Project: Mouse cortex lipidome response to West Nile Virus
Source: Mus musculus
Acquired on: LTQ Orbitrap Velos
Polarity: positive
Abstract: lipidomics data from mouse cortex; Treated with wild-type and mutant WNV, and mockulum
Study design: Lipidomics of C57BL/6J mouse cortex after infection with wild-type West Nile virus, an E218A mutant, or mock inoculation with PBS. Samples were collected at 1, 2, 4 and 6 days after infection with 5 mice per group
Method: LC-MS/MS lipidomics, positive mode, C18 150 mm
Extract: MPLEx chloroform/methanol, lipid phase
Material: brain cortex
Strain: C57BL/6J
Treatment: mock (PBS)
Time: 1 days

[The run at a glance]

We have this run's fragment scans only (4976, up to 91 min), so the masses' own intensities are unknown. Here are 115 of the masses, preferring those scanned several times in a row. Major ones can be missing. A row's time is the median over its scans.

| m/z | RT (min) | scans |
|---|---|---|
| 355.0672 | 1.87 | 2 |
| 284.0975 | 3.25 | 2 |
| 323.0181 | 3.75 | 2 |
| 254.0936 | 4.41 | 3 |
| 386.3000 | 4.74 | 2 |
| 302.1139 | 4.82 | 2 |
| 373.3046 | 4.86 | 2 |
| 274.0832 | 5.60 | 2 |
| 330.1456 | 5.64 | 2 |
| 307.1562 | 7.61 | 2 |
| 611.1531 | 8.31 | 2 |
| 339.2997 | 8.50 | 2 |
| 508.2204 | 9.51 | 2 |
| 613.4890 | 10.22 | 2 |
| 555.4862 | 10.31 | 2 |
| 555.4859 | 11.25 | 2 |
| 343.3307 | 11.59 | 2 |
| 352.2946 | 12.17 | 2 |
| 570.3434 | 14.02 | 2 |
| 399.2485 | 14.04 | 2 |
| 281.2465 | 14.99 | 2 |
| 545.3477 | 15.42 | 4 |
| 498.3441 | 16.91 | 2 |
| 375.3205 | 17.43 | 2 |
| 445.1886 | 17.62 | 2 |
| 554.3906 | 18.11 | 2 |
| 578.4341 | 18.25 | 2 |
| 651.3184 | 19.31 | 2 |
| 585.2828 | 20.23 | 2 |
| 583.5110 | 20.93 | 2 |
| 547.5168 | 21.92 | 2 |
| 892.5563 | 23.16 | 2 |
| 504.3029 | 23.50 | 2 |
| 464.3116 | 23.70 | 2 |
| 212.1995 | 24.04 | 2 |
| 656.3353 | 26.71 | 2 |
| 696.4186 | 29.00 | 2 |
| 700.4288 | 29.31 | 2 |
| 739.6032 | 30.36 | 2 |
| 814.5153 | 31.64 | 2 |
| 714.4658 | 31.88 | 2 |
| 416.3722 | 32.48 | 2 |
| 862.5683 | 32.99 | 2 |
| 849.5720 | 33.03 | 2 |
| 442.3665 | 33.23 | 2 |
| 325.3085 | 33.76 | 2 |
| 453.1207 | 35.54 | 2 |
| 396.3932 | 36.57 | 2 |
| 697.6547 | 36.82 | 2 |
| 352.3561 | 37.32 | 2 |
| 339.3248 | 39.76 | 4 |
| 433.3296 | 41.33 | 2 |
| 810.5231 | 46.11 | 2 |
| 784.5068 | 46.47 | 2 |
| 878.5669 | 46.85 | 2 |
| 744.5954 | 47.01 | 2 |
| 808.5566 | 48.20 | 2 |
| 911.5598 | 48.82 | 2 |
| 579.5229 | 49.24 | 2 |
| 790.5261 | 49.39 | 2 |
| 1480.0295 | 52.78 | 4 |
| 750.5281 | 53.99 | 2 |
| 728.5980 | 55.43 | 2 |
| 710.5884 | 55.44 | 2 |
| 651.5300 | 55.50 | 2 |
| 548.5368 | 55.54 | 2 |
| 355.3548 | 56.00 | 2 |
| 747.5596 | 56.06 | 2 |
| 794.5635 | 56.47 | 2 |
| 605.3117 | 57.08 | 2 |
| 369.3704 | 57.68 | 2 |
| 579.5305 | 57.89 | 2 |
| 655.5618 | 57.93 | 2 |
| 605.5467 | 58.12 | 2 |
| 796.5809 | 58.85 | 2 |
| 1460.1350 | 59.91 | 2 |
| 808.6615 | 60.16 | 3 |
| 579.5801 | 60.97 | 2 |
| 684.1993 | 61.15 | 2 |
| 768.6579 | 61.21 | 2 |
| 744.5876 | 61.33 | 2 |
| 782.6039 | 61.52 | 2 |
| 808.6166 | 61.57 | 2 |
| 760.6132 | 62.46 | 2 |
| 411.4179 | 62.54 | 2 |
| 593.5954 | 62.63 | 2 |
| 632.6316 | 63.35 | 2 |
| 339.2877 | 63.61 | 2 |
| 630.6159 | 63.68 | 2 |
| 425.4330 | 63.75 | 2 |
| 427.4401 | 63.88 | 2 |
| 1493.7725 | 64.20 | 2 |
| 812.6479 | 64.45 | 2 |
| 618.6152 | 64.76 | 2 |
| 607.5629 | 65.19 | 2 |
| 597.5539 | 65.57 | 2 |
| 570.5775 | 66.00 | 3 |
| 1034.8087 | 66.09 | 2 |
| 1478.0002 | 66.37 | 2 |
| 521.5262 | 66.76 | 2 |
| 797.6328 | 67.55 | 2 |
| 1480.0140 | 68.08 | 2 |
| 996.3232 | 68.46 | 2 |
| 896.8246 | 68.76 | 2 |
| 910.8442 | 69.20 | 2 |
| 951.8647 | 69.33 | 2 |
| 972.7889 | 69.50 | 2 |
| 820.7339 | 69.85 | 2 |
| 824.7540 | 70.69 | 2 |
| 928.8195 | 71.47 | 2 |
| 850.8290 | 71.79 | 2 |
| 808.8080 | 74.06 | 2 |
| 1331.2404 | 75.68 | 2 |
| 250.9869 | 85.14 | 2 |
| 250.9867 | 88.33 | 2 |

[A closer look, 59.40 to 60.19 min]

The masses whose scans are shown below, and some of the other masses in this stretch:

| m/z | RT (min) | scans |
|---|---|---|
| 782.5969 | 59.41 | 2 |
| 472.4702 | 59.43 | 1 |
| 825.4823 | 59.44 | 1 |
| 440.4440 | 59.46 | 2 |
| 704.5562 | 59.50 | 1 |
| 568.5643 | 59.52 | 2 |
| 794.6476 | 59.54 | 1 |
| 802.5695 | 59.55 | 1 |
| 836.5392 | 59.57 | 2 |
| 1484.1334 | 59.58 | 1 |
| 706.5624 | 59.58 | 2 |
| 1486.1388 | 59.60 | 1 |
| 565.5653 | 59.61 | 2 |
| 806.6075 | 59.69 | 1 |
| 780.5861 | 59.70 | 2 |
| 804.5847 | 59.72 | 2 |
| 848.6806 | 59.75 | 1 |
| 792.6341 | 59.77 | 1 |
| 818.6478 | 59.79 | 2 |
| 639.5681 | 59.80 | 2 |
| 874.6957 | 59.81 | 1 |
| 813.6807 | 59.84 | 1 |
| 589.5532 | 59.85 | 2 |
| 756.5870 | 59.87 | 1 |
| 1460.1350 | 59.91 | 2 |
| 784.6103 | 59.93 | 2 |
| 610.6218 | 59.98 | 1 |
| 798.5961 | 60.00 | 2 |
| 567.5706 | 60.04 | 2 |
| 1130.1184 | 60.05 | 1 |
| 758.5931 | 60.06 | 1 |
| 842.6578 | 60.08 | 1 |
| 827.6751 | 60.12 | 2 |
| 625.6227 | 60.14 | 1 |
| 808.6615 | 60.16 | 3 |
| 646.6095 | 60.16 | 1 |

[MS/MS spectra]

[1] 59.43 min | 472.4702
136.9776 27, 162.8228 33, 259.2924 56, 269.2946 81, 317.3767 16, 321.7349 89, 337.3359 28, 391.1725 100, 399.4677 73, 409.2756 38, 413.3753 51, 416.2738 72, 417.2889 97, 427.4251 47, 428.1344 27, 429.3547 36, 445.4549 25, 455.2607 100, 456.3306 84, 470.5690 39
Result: Tentative composition C29H62NO3+. This scan alone may not settle the call. Some main peaks are unassigned, so the spectrum may be mixed.

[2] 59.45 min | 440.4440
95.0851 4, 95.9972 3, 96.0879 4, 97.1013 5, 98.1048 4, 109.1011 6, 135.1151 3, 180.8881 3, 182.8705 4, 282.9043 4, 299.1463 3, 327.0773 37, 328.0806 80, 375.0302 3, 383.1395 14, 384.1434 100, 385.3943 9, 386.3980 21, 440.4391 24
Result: Tentative composition C28H58NO2+. This scan alone may not settle the call. Some main peaks are unassigned, so the spectrum may be mixed.

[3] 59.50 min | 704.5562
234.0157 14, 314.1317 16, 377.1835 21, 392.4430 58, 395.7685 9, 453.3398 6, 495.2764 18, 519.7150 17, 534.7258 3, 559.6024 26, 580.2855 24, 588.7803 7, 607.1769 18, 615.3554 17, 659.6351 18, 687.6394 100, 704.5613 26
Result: The ion is C39H79NO7P+. This scan alone may not settle the call.

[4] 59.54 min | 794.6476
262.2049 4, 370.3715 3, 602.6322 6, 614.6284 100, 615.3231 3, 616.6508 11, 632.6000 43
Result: The ion is C47H88NO8+. This scan alone may not settle the call.

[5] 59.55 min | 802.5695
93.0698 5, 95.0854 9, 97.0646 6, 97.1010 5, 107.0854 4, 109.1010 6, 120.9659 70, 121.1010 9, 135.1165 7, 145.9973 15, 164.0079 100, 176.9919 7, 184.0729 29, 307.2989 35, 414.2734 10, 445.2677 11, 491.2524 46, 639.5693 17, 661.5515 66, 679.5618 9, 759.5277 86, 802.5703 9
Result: Tentative composition C45H82NNaO7P+. Estimated probability 0.88.
Peak assignments:
93.0698 = C7H9+
95.0854 = C7H11+
97.0646 = C6H9O+
97.1010 = C7H13+
107.0854 = C8H11+
109.1010 = C8H13+
121.1010 = C9H13+
135.1165 = C10H15+
145.9973 = C2H6NNaO3P+
164.0079 = C2H8NNaO4P+
176.9919 = C3H7NaO5P+
307.2989 = C21H39O+
414.2734 = C20H42NNaO4P+
445.2677 = C21H43NaO6P+
491.2524 = C25H41NaO6P+
661.5515 = C43H74NaO3+
759.5277 = C43H77NaO7P+
802.5703 = precursor

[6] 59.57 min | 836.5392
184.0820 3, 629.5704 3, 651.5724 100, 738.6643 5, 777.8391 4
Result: Tentative composition C46H79NO10P+.
Peak assignments:
651.5724 = C44H75O3+

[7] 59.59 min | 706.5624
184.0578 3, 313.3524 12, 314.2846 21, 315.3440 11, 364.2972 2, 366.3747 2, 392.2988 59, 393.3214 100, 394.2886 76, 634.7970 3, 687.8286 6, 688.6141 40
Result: Tentative composition C39H79NO7P+. The selected precursor is its M+2 isotope peak.

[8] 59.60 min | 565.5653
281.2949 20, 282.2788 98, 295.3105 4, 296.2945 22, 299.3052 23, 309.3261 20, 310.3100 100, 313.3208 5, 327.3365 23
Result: Likely N-[2-(hexadecanoylamino)ethyl]octadecanamide, CCCCCCCCCCCCCCCCCC(=O)NCCNC(=O)CCCCCCCCCCCCCCC or a close isomer (C36H72N2O2, [M+H]+). Estimated probability 0.73. Class: Fatty Acyls.
Peak assignments:
281.2949 = C18H37N2+
282.2788 = C18H36NO+
295.3105 = C19H39N2+
296.2945 = C19H38NO+
299.3052 = C18H39N2O+
309.3261 = C20H41N2+
310.3100 = C20H40NO+
313.3208 = C19H41N2O+
327.3365 = C20H43N2O+

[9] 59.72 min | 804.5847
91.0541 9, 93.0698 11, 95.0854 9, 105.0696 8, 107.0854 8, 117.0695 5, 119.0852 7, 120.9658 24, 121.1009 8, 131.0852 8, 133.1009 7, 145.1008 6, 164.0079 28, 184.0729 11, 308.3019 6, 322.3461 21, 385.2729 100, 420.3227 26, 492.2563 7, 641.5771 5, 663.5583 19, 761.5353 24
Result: Tentative composition C47H83NO7P+. Estimated probability 0.89. Class: Glycerophospholipids.
Peak assignments:
91.0541 = C7H7+
93.0698 = C7H9+
95.0854 = C7H11+
105.0696 = C8H9+
107.0854 = C8H11+
117.0695 = C9H9+
119.0852 = C9H11+
121.1009 = C9H13+
131.0852 = C10H11+
133.1009 = C10H13+
145.1008 = C11H13+
184.0729 = C5H15NO4P+
322.3461 = C22H44N+
385.2729 = C25H37O3+
420.3227 = C22H47NO4P+
761.5353 = C44H76NO7P+•

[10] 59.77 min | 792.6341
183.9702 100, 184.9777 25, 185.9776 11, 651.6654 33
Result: Tentative composition C44H89NO8P+. The selected precursor is its M+2 isotope peak.

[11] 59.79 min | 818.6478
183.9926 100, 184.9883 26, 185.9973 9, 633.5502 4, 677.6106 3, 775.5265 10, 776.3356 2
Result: Tentative composition C47H89NNaO8+. Another ion of the same compound would help confirm this.

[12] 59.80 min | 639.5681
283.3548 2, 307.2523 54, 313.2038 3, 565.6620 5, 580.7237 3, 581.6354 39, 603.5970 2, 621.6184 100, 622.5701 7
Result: Tentative composition C43H75O3+. This scan alone may not settle the call. Some main peaks are unassigned, so the spectrum may be mixed.

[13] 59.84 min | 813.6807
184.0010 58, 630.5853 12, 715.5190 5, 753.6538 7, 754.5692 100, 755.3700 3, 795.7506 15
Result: Tentative composition C47H94N2O6P+. This scan alone may not settle the call. Some main peaks are unassigned, so the spectrum may be mixed.

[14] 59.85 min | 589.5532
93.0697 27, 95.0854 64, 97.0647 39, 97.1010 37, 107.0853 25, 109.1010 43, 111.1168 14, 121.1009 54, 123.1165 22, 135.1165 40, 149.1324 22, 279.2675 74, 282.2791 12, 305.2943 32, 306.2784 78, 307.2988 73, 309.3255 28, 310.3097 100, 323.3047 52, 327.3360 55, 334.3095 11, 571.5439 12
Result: Tentative composition C39H73O3+. Estimated probability 0.59.
Peak assignments:
93.0697 = C7H9+
95.0854 = C7H11+
97.0647 = C6H9O+
97.1010 = C7H13+
107.0853 = C8H11+
109.1010 = C8H13+
111.1168 = C8H15+
121.1009 = C9H13+
123.1165 = C9H15+
135.1165 = C10H15+
149.1324 = C11H17+
279.2675 = C19H35O+
307.2988 = C21H39O+
571.5439 = C39H71O2+

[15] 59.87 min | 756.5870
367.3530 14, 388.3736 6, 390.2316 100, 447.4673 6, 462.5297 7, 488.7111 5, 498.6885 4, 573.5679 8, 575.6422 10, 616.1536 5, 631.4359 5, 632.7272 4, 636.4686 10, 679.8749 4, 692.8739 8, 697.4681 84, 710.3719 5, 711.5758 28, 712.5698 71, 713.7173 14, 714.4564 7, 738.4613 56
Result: Tentative composition C43H83NO7P+. This scan alone may not settle the call.

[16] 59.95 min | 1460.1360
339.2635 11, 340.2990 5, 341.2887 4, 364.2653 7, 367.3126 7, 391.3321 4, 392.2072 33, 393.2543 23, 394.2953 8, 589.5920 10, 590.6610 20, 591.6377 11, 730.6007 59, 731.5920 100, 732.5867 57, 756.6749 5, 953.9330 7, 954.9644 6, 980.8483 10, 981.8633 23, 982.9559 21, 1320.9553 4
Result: Tentative composition C82H161N2O14P2+. Another ion of the same compound would help confirm this. Some main peaks are unassigned, so the spectrum may be mixed.

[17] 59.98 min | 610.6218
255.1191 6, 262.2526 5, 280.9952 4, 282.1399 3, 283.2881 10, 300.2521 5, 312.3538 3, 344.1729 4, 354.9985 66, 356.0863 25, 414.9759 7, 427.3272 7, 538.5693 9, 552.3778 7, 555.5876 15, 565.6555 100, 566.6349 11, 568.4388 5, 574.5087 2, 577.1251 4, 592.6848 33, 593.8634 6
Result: Likely siloxane background ion. This scan alone may not settle the call. Estimated probability 0.93.

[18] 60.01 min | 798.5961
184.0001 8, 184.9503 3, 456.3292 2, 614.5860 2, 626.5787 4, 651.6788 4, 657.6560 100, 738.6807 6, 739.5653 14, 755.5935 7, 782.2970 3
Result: The ion is C45H85NO8P+. This scan alone may not settle the call. Some main peaks are unassigned, so the spectrum may be mixed.

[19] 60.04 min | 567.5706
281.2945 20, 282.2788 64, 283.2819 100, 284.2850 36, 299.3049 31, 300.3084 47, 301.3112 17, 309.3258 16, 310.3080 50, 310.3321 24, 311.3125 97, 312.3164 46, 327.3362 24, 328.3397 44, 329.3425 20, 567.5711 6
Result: The ion is C36H73N2O2+. The selected precursor is its M+2 isotope peak.

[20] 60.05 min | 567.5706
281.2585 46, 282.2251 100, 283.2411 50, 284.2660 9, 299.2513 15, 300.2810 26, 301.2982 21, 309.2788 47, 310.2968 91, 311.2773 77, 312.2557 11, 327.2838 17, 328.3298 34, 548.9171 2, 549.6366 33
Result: Tentative composition C36H73N2O2+. The selected precursor is its M+2 isotope peak.

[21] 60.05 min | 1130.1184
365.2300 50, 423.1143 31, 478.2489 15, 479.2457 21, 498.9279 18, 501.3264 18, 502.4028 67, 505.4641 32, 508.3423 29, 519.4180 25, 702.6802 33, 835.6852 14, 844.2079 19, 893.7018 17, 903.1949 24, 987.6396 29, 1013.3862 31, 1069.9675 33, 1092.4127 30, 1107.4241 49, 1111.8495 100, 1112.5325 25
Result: The ion is C72H145N4O4+. Another ion of the same compound would help confirm this. Some main peaks are unassigned, so the spectrum may be mixed.

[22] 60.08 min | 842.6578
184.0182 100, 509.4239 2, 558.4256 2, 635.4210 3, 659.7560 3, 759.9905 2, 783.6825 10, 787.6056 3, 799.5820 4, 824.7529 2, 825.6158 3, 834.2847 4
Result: The ion is C48H93NO8P+. This scan alone may not settle the call. Some main peaks are unassigned, so the spectrum may be mixed.

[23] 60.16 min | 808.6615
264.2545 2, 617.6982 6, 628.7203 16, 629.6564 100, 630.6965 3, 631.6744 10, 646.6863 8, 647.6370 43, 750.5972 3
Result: A weak lead: HexCer 42:3;O2, C48H89NO8, [M+H]+. This scan alone may not settle the call. Estimated probability 0.58.
Peak assignments:
629.6564 = C44H85O+
631.6744 = C44H87O+
646.6863 = C44H88NO+
647.6370 = C46H81N+•

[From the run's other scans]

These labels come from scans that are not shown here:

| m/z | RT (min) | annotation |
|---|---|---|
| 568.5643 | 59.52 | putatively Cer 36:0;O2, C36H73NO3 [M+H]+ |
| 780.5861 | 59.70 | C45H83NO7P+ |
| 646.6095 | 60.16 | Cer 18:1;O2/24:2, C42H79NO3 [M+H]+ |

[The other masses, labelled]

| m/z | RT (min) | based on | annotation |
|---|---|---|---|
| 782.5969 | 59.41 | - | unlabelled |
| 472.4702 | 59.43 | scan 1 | tentatively C29H62NO3+ (the spectrum may be mixed) |
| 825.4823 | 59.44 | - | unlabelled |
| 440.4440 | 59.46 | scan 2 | tentatively C28H58NO2+ (the spectrum may be mixed) |
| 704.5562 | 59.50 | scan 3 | probably C39H79NO7P+ |
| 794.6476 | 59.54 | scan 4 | probably C47H88NO8+ |
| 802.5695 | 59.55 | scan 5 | tentatively C45H82NNaO7P+ |
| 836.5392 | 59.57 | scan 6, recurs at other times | tentatively C46H79NO10P+ (perhaps background, or a peak's tail) |
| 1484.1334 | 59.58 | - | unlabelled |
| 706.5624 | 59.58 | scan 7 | perhaps an isotope peak of C39H79NO7P+ |
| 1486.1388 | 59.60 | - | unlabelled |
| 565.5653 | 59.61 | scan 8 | likely N-[2-(hexadecanoylamino)ethyl]octadecanamide or an isomer, C36H72N2O2 [M+H]+, usually a lab contaminant |
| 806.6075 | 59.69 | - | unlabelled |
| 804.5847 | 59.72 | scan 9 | tentatively C47H83NO7P+ |
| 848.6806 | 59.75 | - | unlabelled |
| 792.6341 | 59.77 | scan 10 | perhaps an isotope peak of C44H89NO8P+ |
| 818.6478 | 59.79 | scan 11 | tentatively C47H89NNaO8+ |
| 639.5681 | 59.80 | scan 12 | tentatively C43H75O3+ (the spectrum may be mixed) |
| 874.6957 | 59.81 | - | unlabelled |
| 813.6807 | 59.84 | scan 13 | tentatively C47H94N2O6P+ (the spectrum may be mixed) |
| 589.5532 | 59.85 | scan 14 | tentatively C39H73O3+ |
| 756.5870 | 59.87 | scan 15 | tentatively C43H83NO7P+ |
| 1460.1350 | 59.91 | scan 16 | tentatively C82H161N2O14P2+ (the spectrum may be mixed) |
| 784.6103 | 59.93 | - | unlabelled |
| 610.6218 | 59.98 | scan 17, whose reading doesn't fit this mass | unlabelled |
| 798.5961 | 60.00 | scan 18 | probably C45H85NO8P+ (the spectrum may be mixed) |
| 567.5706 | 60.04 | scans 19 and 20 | perhaps an isotope peak of C36H73N2O2+ |
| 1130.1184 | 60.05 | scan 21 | probably C72H145N4O4+ (the spectrum may be mixed) |
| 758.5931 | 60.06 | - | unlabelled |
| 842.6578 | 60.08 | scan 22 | probably C48H93NO8P+ (the spectrum may be mixed) |
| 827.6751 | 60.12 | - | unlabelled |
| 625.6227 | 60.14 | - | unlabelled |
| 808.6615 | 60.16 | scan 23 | tentatively HexCer 42:3;O2, C48H89NO8 [M+H]+ |